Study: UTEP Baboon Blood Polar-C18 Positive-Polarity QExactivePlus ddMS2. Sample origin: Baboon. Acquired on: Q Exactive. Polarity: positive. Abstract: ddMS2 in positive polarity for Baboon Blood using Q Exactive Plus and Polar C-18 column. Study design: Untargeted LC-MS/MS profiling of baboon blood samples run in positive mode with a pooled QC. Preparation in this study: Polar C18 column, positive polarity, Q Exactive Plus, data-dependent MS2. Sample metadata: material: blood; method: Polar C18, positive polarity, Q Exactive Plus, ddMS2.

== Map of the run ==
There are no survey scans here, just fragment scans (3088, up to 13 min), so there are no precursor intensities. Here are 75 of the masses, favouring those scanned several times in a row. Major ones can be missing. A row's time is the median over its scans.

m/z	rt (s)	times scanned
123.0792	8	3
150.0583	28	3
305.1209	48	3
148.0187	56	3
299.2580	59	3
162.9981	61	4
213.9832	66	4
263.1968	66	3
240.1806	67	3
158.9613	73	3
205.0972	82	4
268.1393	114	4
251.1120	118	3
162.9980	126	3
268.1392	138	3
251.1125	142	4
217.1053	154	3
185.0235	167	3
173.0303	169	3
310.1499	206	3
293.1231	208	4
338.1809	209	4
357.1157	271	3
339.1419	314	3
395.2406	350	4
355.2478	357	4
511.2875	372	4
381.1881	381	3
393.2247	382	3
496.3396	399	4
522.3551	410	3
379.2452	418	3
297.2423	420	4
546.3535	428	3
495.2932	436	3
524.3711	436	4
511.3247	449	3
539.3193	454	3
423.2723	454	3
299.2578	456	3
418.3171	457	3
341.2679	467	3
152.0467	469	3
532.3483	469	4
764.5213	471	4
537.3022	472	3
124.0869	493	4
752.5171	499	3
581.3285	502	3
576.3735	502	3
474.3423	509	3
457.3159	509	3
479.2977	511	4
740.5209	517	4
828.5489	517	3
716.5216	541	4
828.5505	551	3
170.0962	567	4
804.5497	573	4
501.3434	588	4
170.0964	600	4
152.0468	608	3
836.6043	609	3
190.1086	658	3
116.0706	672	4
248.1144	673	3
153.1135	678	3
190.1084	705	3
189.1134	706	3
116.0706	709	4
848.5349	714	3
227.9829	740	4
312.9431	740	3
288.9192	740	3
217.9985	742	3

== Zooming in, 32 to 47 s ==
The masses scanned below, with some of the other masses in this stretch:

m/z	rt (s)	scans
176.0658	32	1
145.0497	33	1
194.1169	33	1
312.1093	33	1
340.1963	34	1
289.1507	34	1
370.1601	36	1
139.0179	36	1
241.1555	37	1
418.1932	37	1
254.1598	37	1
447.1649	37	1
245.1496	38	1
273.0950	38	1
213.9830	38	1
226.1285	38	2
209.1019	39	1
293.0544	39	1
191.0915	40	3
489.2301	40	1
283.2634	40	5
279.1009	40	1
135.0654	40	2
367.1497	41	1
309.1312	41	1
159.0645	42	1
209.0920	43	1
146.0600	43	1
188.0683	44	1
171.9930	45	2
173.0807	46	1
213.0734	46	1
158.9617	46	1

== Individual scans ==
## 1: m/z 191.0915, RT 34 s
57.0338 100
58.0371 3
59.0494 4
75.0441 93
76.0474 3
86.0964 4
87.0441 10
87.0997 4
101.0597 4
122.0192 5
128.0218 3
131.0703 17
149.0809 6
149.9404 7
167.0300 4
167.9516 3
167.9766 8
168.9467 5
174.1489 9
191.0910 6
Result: Likely formula C8H14O5 ([M+H]+, ion C8H15O5+). Confidence 0.76.
Fragment ions: 191.0910 C8H15O5+ precursor; 149.0809 C6H13O4+ (loss of C2H2O); 131.0703 C6H11O3+ (loss of C2H4O2); 87.0441 C4H7O2+ (loss of C4H8O3); 75.0441 C3H7O2+ (loss of C5H8O3); 59.0494 C3H7O+ (loss of C5H8O4); 57.0338 C3H5O+ (loss of C5H10O4)

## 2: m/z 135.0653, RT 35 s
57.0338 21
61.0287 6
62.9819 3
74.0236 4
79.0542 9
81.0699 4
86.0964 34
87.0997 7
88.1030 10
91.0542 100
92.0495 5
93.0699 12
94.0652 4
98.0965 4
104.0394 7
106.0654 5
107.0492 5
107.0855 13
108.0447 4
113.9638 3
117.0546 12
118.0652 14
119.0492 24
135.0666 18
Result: Mass differences fit H2O to 117.0546. Low-mass fragments fit 117.0546 C5H9O3+, 92.0495 C6H6N+, 61.0287 C2H5O2+, 57.0338 C3H5O+.

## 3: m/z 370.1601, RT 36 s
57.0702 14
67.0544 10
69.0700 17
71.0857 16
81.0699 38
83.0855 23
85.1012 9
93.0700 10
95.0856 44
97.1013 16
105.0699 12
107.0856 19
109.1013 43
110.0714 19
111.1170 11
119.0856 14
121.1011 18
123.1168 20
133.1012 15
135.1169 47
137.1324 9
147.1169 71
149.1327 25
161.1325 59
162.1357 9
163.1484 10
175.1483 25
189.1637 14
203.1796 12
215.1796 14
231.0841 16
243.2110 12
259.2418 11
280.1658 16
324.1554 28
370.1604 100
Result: Candidate ion formulas, none certain: C16H24N3O7+ 0.51. If right, neutral C16H23N3O7, [M+H]+. Assuming C16H24N3O7+: fragment formulas: 324.1554 C15H22N3O5+, 280.1658 C14H22N3O3+, 203.1796 C15H23+, 189.1637 C14H21+, 175.1483 C13H19+, 163.1484 C12H19+, 161.1325 C12H17+, 149.1327 C11H17+, 147.1169 C11H15+, 137.1324 C10H17+, 135.1169 C10H15+, 133.1012 C10H13+, 123.1168 C9H15+, 121.1011 C9H13+, 119.0856 C9H11+, 111.1170 C8H15+, 110.0714 C5H8N3+, 109.1013 C8H13+, 107.0856 C8H11+, 105.0699 C8H9+, 97.1013 C7H13+, 95.0856 C7H11+, 93.0700 C7H9+, 85.1012 C6H13+, 83.0855 C6H11+, 81.0699 C6H9+, 71.0857 C5H11+, 69.0700 C5H9+, 67.0544 C5H7+, 57.0702 C4H9+. Mass differences fit CH2O2 to 324.1554.

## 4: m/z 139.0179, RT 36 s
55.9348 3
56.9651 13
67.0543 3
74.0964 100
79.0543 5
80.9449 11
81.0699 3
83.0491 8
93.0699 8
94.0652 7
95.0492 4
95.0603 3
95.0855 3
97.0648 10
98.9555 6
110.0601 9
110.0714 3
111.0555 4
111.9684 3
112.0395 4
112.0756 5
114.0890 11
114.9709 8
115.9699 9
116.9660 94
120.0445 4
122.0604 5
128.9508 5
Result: Unknown.

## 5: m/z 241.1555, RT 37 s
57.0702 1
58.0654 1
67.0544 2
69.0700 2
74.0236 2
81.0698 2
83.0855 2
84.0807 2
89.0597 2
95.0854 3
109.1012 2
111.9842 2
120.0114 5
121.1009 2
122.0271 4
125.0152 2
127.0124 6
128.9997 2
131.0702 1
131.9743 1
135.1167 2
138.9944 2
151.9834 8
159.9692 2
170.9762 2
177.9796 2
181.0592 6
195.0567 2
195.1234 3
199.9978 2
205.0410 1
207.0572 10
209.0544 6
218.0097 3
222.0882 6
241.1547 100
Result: Best ion formula, uncertain: C12H21N2O3+. This spectrum alone may not be enough to confirm it.

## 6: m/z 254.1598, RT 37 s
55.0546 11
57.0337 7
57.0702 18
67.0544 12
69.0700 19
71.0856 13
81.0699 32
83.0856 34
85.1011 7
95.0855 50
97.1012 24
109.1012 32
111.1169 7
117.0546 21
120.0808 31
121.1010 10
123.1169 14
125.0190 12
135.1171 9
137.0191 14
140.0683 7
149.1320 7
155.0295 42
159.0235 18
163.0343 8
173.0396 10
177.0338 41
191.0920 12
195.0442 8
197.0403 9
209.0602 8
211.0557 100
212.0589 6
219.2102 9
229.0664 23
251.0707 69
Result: Best ion formula, uncertain: C10H24NO6+. This spectrum alone may not be enough to confirm it. Confidence 0.62.
Fragment ions: 191.0920 C8H15O5+; 123.1169 C9H15+; 121.1010 C9H13+; 117.0546 C5H9O3+; 111.1169 C8H15+; 109.1012 C8H13+; 97.1012 C7H13+; 95.0855 C7H11+; 85.1011 C6H13+ (loss of C4H11NO6); 83.0856 C6H11+; 81.0699 C6H9+; 71.0856 C5H11+ (loss of C5H13NO6); 69.0700 C5H9+; 67.0544 C5H7+; 57.0702 C4H9+ (loss of C6H15NO6); 57.0337 C3H5O+; 55.0546 C4H7+

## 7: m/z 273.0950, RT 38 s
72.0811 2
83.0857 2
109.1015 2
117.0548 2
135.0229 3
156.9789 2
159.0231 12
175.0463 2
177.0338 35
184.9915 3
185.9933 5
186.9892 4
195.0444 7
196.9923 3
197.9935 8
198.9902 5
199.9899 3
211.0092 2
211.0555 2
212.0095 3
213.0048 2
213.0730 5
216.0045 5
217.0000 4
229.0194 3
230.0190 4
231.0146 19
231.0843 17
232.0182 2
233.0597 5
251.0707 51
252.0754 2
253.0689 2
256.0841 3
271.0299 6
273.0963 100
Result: Probably not a sample metabolite as such: calcium adduct ion, CaC10H21N2O2S+. Confidence 0.55.

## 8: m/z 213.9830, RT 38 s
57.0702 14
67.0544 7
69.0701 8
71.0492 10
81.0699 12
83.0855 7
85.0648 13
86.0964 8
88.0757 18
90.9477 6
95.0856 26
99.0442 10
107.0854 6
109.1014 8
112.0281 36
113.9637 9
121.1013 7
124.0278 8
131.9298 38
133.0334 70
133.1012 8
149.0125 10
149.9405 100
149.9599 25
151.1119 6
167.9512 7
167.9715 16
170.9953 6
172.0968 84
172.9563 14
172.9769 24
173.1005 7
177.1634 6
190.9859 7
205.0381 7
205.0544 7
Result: No confident match or formula.

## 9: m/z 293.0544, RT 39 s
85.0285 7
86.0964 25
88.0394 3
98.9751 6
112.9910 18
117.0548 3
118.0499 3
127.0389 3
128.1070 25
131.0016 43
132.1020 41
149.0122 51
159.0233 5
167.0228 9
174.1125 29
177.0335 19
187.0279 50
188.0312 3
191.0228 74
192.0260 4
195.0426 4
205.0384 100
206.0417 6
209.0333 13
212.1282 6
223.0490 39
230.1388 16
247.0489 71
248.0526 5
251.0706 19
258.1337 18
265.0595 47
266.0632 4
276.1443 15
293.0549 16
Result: Mass differences fit CO to 265.0595, CH2O2 to 247.0489, C6H10O5 to 131.0016, C6H12O6 to 112.9910. Low-mass fragments fit 128.1070 C7H14NO+, 86.0964 C5H12N+, 85.0285 C4H5O2+.

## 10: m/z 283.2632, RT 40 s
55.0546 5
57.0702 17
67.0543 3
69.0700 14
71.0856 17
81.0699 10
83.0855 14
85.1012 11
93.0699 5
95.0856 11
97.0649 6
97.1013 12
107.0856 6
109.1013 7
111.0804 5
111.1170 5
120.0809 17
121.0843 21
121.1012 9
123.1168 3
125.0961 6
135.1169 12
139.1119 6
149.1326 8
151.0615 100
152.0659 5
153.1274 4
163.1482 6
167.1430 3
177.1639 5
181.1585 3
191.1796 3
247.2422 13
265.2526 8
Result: Mass differences fit 2 H2O to 247.2422. Low-mass fragments fit 139.1119 C9H15O+, 125.0961 C8H13O+, 109.1013 C8H13+, 97.1013 C7H13+, 97.0649 C6H9O+, 95.0856 C7H11+, 85.1012 C6H13+, 83.0855 C6H11+, 81.0699 C6H9+, 71.0856 C5H11+, 69.0700 C5H9+, 57.0702 C4H9+.

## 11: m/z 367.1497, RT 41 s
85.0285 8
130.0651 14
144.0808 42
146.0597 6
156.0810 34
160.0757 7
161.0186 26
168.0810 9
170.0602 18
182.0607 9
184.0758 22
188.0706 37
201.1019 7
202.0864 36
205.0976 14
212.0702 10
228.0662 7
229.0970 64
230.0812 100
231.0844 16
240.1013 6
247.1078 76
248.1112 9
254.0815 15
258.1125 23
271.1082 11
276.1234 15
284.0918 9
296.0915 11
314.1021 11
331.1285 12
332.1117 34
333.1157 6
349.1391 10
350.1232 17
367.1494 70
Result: [M+H]+ of C17H22N2O7; probably 1-beta-D-Glucopyranosyl-L-tryptophan, NC(Cc1cn(C2OC(CO)C(O)C(O)C2O)c2ccccc12)C(=O)O or a near isomer. Confidence 0.75.
Fragment ions: 367.1494 C17H23N2O7+ precursor; 350.1232 C17H20NO7+ (loss of NH3); 349.1391 C17H21N2O6+ (loss of H2O); 332.1117 C17H18NO6+ (loss of H2O + NH3); 331.1285 C17H19N2O5+ (loss of 2 H2O); 314.1021 C17H16NO5+ (loss of 2 H2O + NH3); 296.0915 C17H14NO4+; 284.0918 C16H14NO4+; 276.1234 C15H18NO4+ (loss of C2H5NO3); 271.1082 C15H15N2O3+; 258.1125 C15H16NO3+ (loss of C2H7NO4); 254.0815 C15H12NO3+; 247.1078 C13H15N2O3+ (loss of C4H8O4); 240.1013 C15H14NO2+; 230.0812 C13H12NO3+ (loss of C4H11NO4); 229.0970 C13H13N2O2+ (loss of C4H10O5); 205.0976 C11H13N2O2+ (loss of C6H10O5); 202.0864 C12H12NO2+ (loss of C5H11NO5); 201.1019 C12H13N2O+ (loss of C5H10O6); 188.0706 C11H10NO2+ (loss of C6H13NO5); 184.0758 C12H10NO+ (loss of C5H13NO6); 182.0607 C12H8NO+; 170.0602 C11H8NO+ (loss of C6H15NO6); 168.0810 C12H10N+ (loss of C5H13NO7); 161.0186 C4H5N2O5+; 160.0757 C10H10NO+; 156.0810 C11H10N+; 146.0597 C9H8NO+; 144.0808 C10H10N+; 130.0651 C9H8N+; 85.0285 C4H5O2+

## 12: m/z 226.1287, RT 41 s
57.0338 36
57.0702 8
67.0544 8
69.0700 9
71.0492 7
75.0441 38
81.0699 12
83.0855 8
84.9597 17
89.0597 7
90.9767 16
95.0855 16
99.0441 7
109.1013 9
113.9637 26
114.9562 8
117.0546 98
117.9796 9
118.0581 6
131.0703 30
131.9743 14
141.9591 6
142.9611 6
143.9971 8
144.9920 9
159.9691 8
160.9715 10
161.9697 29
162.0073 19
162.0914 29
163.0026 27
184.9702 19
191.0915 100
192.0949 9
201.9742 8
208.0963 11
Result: Best ion formula, uncertain: C8H20NO6+. Confidence 0.56.
Fragment ions: 191.0915 C8H15O5+ (loss of H2O + NH3); 131.0703 C6H11O3+; 117.0546 C5H9O3+; 99.0441 C5H7O2+; 95.0855 C7H11+; 89.0597 C4H9O2+ (loss of C4H11NO4); 83.0855 C6H11+; 81.0699 C6H9+; 75.0441 C3H7O2+ (loss of C5H13NO4); 71.0492 C4H7O+; 69.0700 C5H9+; 67.0544 C5H7+; 57.0702 C4H9+ (loss of C4H11NO6); 57.0338 C3H5O+

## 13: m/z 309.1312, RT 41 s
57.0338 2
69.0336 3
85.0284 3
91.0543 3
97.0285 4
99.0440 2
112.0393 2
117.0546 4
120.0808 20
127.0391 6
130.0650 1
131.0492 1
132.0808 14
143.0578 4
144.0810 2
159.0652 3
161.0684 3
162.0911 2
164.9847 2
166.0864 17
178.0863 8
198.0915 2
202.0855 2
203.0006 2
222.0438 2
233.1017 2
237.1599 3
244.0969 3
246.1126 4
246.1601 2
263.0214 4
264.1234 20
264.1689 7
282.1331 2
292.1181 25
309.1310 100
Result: Low-mass fragments fit 159.0652 C7H11O4+, 144.0810 C10H10N+, 132.0808 C9H10N+, 130.0650 C9H8N+, 127.0391 C6H7O3+, 120.0808 C8H10N+, 117.0546 C5H9O3+, 112.0393 C5H6NO2+, 99.0440 C5H7O2+, 97.0285 C5H5O2+, 91.0543 C7H7+, 85.0284 C4H5O2+, 69.0336 C4H5O+, 57.0338 C3H5O+.

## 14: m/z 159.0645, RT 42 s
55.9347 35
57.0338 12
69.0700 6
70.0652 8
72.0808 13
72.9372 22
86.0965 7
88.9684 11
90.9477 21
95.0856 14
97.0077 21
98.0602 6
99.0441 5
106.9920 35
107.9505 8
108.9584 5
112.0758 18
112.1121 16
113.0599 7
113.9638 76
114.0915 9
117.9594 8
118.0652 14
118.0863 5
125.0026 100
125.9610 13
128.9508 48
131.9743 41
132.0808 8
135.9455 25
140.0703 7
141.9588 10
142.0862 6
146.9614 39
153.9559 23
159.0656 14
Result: Best ion formula, uncertain: C7H11O4+. Possibly formed in the source. Some main peaks are unassigned, so the spectrum may be mixed.

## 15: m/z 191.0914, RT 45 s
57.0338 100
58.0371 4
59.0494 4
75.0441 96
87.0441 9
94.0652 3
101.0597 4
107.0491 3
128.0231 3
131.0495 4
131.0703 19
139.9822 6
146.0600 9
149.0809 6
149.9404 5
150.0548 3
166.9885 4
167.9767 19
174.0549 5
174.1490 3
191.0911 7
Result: Likely formula C8H14O5 ([M+H]+, ion C8H15O5+). Confidence 0.77.
Fragment ions: 191.0911 C8H15O5+ precursor; 149.0809 C6H13O4+ (loss of C2H2O); 131.0703 C6H11O3+ (loss of C2H4O2); 87.0441 C4H7O2+ (loss of C4H8O3); 75.0441 C3H7O2+ (loss of C5H8O3); 57.0338 C3H5O+ (loss of C5H10O4)

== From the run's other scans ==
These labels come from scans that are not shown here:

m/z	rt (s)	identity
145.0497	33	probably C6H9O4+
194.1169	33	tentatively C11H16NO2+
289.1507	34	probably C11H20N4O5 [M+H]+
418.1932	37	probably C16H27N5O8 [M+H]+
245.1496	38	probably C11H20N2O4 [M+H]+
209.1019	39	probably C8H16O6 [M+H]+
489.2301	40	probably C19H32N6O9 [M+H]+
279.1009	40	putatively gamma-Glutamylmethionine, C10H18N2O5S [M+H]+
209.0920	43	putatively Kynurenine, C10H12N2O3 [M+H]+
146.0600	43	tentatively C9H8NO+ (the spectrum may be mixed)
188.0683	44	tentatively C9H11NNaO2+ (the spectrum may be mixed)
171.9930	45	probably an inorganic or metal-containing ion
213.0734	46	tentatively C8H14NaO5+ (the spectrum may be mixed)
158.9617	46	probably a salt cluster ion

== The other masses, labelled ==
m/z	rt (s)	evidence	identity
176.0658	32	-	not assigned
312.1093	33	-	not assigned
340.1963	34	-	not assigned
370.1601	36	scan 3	not assigned
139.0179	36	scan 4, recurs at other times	not assigned (perhaps background, or a peak's tail)
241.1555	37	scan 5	tentatively C12H21N2O3+
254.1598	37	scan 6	tentatively C10H24NO6+
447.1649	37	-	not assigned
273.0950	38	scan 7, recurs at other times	probably a calcium adduct ion (perhaps background, or a peak's tail)
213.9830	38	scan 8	not assigned
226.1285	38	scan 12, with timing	probably [M+NH4]+ of the molecule that gives 209.1019 (C8H16O6)
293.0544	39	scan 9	not assigned
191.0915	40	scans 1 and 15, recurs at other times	probably C8H14O5 [M+H]+ (perhaps background, or a peak's tail)
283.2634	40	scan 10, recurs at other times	not assigned (perhaps background, or a peak's tail)
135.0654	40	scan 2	not assigned
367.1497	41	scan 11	likely 1-beta-D-Glucopyranosyl-L-tryptophan or an isomer, C17H22N2O7 [M+H]+
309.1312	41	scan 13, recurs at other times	not assigned (perhaps background, or a peak's tail)
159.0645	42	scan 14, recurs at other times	tentatively C7H11O4+ (the spectrum may be mixed) (perhaps background, or a peak's tail)
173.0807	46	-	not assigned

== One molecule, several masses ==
- At 39 s, 2 masses probably come from one molecule, C8H16O6: 209.1019 [M+H]+ and 226.1285 [M+NH4]+.